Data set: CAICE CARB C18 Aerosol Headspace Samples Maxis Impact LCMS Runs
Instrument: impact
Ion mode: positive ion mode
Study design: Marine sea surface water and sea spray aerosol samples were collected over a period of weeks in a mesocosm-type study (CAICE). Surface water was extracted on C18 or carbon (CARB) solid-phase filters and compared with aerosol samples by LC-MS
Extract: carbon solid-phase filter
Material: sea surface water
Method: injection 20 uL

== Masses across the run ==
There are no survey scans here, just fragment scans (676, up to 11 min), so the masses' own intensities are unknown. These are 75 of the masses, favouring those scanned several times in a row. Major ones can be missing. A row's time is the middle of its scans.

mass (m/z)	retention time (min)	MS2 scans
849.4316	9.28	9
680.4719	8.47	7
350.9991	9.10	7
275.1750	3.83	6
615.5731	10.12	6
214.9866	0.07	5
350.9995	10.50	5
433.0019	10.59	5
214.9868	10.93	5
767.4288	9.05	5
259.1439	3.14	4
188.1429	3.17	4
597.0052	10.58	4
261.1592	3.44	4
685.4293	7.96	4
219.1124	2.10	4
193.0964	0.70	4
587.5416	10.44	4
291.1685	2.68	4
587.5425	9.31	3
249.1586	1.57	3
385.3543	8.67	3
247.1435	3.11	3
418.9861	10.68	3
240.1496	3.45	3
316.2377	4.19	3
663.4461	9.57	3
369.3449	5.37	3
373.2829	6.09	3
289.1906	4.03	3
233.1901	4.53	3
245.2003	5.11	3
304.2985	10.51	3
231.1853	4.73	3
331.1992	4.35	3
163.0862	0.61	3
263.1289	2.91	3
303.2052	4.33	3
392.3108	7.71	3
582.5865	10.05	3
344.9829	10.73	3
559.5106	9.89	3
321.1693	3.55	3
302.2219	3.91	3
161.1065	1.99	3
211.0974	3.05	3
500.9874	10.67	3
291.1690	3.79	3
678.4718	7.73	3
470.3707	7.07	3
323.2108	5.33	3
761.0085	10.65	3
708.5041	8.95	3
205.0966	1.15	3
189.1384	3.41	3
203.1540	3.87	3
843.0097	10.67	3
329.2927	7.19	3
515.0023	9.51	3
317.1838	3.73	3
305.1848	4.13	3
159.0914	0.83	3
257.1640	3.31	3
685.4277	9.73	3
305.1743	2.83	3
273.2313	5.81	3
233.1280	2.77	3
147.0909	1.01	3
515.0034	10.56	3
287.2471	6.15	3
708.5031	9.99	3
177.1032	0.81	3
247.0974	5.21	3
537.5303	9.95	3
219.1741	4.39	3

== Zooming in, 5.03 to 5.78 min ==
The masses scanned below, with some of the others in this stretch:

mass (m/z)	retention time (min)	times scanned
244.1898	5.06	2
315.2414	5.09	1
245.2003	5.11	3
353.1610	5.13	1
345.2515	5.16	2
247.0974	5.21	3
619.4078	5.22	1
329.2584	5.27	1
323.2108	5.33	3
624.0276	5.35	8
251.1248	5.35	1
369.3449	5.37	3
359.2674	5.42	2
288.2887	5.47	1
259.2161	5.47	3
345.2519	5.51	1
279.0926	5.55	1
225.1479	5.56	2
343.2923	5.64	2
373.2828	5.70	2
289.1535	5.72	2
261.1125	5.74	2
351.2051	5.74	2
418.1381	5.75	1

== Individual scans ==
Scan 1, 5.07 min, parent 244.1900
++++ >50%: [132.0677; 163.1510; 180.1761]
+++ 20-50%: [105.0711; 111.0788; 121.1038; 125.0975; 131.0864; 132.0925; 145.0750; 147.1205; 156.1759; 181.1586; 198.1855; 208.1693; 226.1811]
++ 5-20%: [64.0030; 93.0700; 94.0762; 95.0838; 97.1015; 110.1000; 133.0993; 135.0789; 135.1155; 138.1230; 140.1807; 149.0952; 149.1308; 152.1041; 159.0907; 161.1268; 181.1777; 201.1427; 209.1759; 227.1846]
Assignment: The ion is C13H26NO3+.
Fragment ions:
226.1811 = C13H24NO2+ (H2O lost)
208.1693 = C13H22NO+ (2 H2O lost)
198.1855 = C12H24NO+ (CH2O2 lost)
181.1586 = C12H21O+ (CH5NO2 lost)
180.1761 = C12H22N+ (CH2O2 + H2O lost)
156.1759 = C10H22N+ (C3H4O3 lost)
149.1308 = C11H17+
149.0952 = C10H13O+
135.1155 = C10H15+
133.0993 = C10H13+
131.0864 = C10H11+
125.0975 = C8H13O+
111.0788 = C7H11O+
105.0711 = C8H9+
97.1015 = C7H13+
95.0838 = C7H11+
93.0700 = C7H9+

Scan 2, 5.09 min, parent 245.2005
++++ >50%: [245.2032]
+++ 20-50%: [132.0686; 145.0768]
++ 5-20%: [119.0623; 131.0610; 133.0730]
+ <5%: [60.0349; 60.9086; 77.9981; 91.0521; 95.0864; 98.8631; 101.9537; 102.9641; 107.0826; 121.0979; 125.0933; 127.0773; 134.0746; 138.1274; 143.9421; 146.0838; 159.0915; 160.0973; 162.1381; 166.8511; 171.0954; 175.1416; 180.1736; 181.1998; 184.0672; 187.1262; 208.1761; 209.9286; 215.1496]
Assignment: Tentatively 2-nonyl-1H-benzimidazole, CCCCCCCCCc1nc2ccccc2[nH]1 (C16H24N2, [M+H]+).
Candidates for C16H24N2 [M+H]+, with the chance of each:
2-nonyl-1H-benzimidazole, CCCCCCCCCc1nc2ccccc2[nH]1 0.66
none of these 0.34
Fragment ions:
245.2032 = C16H25N2+ (precursor)
180.1736 = C12H22N+ (C4H3N lost)
159.0915 = C10H11N2+ (C6H14 lost)
145.0768 = C9H9N2+
138.1274 = C9H16N+
131.0610 = C8H7N2+

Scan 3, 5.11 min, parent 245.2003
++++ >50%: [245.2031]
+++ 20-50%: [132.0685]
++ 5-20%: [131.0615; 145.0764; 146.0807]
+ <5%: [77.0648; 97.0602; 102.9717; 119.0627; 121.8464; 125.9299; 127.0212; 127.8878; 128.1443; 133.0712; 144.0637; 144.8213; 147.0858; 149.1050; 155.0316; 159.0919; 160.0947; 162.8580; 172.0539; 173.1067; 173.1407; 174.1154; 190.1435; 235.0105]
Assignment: C16H25N2+; most likely C16H24N2 as [M+H]+. No structure assigned. This scan alone may not settle the call.
Candidates for C16H24N2 [M+H]+, with the chance of each:
2-nonyl-1H-benzimidazole, CCCCCCCCCc1nc2ccccc2[nH]1 0.33
2-(3-ethylheptyl)-1H-benzimidazole, CCCCC(CC)CCc1nc2ccccc2[nH]1 0.03
none of these 0.64
Fragment ions:
245.2031 = C16H25N2+ (precursor)
159.0919 = C10H11N2+ (C6H14 lost)
145.0764 = C9H9N2+
131.0615 = C8H7N2+

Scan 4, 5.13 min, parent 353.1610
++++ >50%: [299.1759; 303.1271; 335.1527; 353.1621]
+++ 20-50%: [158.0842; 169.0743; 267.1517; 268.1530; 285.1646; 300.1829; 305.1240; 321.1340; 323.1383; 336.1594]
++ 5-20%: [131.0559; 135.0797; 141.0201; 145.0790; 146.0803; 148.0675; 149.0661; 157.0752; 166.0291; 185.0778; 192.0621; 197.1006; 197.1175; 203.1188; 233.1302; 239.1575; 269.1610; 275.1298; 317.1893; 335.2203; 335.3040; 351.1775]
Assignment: Precursor loses H2O to 335.1527, CH4O to 321.1340. Small ions: 146.0803 C6H12NO3+.

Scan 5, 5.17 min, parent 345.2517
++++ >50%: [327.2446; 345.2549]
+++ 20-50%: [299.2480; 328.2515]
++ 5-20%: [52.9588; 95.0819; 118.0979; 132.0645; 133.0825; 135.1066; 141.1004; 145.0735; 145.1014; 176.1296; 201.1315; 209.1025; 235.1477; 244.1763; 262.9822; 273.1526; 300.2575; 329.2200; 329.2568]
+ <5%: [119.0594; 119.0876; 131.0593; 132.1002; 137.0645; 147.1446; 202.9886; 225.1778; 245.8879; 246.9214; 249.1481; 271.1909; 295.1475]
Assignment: Best ion formula, uncertain: C21H33N2O2+.
Fragment ions:
345.2549 = C21H33N2O2+ (precursor)
329.2200 = C20H29N2O2+ (CH4 lost)
327.2446 = C21H31N2O+ (H2O lost)
299.2480 = C20H31N2+ (CH2O2 lost)
235.1477 = C18H19+
145.1014 = C11H13+
141.1004 = C7H13N2O+
132.1002 = C6H14NO2+
131.0593 = C8H7N2+
119.0594 = C7H7N2+

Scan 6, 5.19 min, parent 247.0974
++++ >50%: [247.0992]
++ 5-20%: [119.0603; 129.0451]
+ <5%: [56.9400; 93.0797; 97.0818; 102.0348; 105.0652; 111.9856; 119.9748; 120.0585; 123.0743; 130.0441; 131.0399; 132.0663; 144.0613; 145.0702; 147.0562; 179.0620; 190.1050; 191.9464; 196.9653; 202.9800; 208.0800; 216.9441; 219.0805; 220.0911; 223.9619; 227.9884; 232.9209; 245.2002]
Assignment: C15H11N4+; most likely C15H10N4 as [M+H]+. No structure assigned.
Fragment ions:
247.0992 = C15H11N4+ (precursor)
179.0620 = C12H7N2+ (C3H4N2 lost)
129.0451 = C8H5N2+
119.0603 = C7H7N2+
102.0348 = C7H4N+

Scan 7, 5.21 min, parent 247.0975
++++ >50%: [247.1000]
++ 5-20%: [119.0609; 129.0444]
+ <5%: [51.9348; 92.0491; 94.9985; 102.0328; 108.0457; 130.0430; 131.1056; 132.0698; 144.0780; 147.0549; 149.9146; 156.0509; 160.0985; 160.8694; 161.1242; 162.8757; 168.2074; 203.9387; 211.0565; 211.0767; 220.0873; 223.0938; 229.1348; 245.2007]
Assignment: C15H11N4+; most likely C15H10N4 as [M+H]+. No structure assigned. This scan alone may not settle the call.
Fragment ions:
247.1000 = C15H11N4+ (precursor)
220.0873 = C14H10N3+ (HCN lost)
129.0444 = C8H5N2+
119.0609 = C7H7N2+
102.0328 = C7H4N+
92.0491 = C6H6N+

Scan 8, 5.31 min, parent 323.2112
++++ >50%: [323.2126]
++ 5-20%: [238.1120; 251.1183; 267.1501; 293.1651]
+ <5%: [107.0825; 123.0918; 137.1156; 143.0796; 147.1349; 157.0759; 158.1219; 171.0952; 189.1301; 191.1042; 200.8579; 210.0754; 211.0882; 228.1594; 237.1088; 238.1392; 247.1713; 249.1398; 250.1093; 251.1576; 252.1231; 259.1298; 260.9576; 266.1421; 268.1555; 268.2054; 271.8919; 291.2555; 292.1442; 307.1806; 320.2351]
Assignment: Best ion formula, uncertain: C21H27N2O+.

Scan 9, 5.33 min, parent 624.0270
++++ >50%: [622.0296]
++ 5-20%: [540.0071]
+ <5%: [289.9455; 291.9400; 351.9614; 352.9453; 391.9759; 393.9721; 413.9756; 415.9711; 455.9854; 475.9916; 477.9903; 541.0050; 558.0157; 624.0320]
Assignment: Likely inorganic or metal-containing ion. This scan alone may not settle the call.

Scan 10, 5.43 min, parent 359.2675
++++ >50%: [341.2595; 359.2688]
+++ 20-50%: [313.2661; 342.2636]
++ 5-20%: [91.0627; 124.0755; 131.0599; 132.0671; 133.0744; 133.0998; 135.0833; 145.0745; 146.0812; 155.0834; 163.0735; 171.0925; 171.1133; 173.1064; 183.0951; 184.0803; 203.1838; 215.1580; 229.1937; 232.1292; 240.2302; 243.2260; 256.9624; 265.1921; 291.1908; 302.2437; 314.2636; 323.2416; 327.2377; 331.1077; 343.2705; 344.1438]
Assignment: Level 4: C22H34N2O2 | [M+H]+.
Fragment ions:
359.2688 = C22H35N2O2+ (precursor)
341.2595 = C22H33N2O+ (H2O lost)
313.2661 = C21H33N2+ (CH2O2 lost)
240.2302 = C15H30NO+
173.1064 = C11H13N2+
171.1133 = C8H15N2O2+
171.0925 = C11H11N2+
163.0735 = C10H11O2+
155.0834 = C7H11N2O2+
145.0745 = C9H9N2+
133.0998 = C10H13+
133.0744 = C8H9N2+
131.0599 = C8H7N2+
124.0755 = C7H10NO+

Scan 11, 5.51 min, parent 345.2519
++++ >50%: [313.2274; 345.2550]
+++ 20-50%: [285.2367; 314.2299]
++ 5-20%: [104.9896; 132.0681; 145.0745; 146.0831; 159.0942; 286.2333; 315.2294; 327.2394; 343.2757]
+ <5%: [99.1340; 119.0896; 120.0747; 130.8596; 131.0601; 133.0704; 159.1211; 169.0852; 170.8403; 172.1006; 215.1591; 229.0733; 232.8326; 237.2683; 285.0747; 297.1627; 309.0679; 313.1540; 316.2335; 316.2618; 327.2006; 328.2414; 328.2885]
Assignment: Best ion formula, uncertain: C21H33N2O2+.
Fragment ions:
345.2550 = C21H33N2O2+ (precursor)
327.2394 = C21H31N2O+ (H2O lost)
313.2274 = C20H29N2O+ (CH4O lost)
145.0745 = C9H9N2+
131.0601 = C8H7N2+

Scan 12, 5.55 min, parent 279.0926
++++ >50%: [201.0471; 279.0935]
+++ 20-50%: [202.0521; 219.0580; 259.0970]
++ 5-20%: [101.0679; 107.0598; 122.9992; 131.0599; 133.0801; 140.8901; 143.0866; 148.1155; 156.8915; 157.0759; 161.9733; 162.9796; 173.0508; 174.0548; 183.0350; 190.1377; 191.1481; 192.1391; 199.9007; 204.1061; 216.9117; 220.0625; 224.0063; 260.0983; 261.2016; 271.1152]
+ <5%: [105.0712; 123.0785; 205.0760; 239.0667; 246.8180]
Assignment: Tentatively Triphenylphosphine oxide, O=P(c1ccccc1)(c1ccccc1)c1ccccc1 (C18H15OP, [M+H]+).

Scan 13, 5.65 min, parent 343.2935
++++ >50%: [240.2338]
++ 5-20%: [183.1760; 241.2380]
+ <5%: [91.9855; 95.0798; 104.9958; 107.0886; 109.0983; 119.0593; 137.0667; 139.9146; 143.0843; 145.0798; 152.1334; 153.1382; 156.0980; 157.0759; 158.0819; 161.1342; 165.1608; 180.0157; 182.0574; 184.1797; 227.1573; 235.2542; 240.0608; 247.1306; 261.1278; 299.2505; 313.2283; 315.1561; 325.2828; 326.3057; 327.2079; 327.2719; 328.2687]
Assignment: The ion is C19H39N2O3+.
Fragment ions:
240.2338 = C15H30NO+
183.1760 = C12H23O+

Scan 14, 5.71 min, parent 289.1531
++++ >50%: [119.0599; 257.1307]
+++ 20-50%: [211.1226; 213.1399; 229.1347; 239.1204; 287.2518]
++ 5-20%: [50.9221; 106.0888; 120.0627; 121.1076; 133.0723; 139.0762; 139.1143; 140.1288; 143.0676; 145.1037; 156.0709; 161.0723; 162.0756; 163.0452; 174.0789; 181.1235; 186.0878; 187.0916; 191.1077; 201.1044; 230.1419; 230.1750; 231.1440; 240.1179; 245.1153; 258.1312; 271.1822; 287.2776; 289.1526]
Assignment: C16H21N2O3+; most likely C16H20N2O3 as [M+H]+. No structure assigned.
Fragment ions:
289.1526 = C16H21N2O3+ (precursor)
257.1307 = C15H17N2O2+ (CH4O lost)
245.1153 = C15H17O3+ (CH4N2 lost)
239.1204 = C15H15N2O+
229.1347 = C14H17N2O+ (C2H4O2 lost)
213.1399 = C14H17N2+ (C2H4O3 lost)
211.1226 = C14H15N2+ (C2H6O3 lost)
201.1044 = C12H13N2O+ (C4H8O2 lost)
191.1077 = C12H15O2+ (C4H6N2O lost)
181.1235 = C11H17O2+
161.0723 = C9H9N2O+
139.0762 = C8H11O2+
119.0599 = C7H7N2+

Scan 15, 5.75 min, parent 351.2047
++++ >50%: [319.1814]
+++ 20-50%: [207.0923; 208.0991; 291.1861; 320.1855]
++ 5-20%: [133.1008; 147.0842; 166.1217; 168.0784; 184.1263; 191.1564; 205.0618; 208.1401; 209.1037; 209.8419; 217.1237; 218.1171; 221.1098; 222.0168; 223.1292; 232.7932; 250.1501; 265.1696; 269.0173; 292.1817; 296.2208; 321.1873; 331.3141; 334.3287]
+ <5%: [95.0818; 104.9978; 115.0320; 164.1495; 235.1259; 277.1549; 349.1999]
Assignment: C22H27N2O2+; most likely C22H26N2O2 as [M+H]+. No structure assigned.
Fragment ions:
319.1814 = C21H23N2O+ (CH4O lost)
291.1861 = C20H23N2+ (C2H4O2 lost)
265.1696 = C18H21N2+ (C4H6O2 lost)
221.1098 = C15H13N2+
218.1171 = C13H16NO2+
217.1237 = C14H17O2+
207.0923 = C14H11N2+
191.1564 = C12H19N2+
166.1217 = C10H16NO+
133.1008 = C10H13+

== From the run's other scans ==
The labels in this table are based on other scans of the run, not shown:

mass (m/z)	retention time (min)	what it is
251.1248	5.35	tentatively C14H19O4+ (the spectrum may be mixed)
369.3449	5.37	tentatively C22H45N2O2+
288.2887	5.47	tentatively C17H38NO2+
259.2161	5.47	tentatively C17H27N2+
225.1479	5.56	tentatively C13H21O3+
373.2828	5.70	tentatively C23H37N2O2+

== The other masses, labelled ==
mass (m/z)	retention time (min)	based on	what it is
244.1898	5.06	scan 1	C13H26NO3+
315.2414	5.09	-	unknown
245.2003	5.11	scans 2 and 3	tentatively 2-nonyl-1H-benzimidazole, C16H24N2 [M+H]+
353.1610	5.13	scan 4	unknown
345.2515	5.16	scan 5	tentatively C21H33N2O2+
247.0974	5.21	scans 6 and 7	probably C15H10N4 [M+H]+
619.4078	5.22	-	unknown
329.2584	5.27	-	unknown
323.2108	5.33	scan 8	tentatively C21H27N2O+
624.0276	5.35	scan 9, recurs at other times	probably an inorganic or metal-containing ion (perhaps background, or a peak's tail)
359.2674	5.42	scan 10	probably C22H34N2O2 [M+H]+
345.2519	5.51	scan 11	tentatively C21H33N2O2+
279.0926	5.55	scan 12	tentatively Triphenylphosphine oxide, C18H15OP [M+H]+, usually a lab contaminant
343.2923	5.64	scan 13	C19H39N2O3+
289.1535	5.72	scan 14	probably C16H20N2O3 [M+H]+
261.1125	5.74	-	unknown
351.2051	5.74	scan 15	probably C22H26N2O2 [M+H]+
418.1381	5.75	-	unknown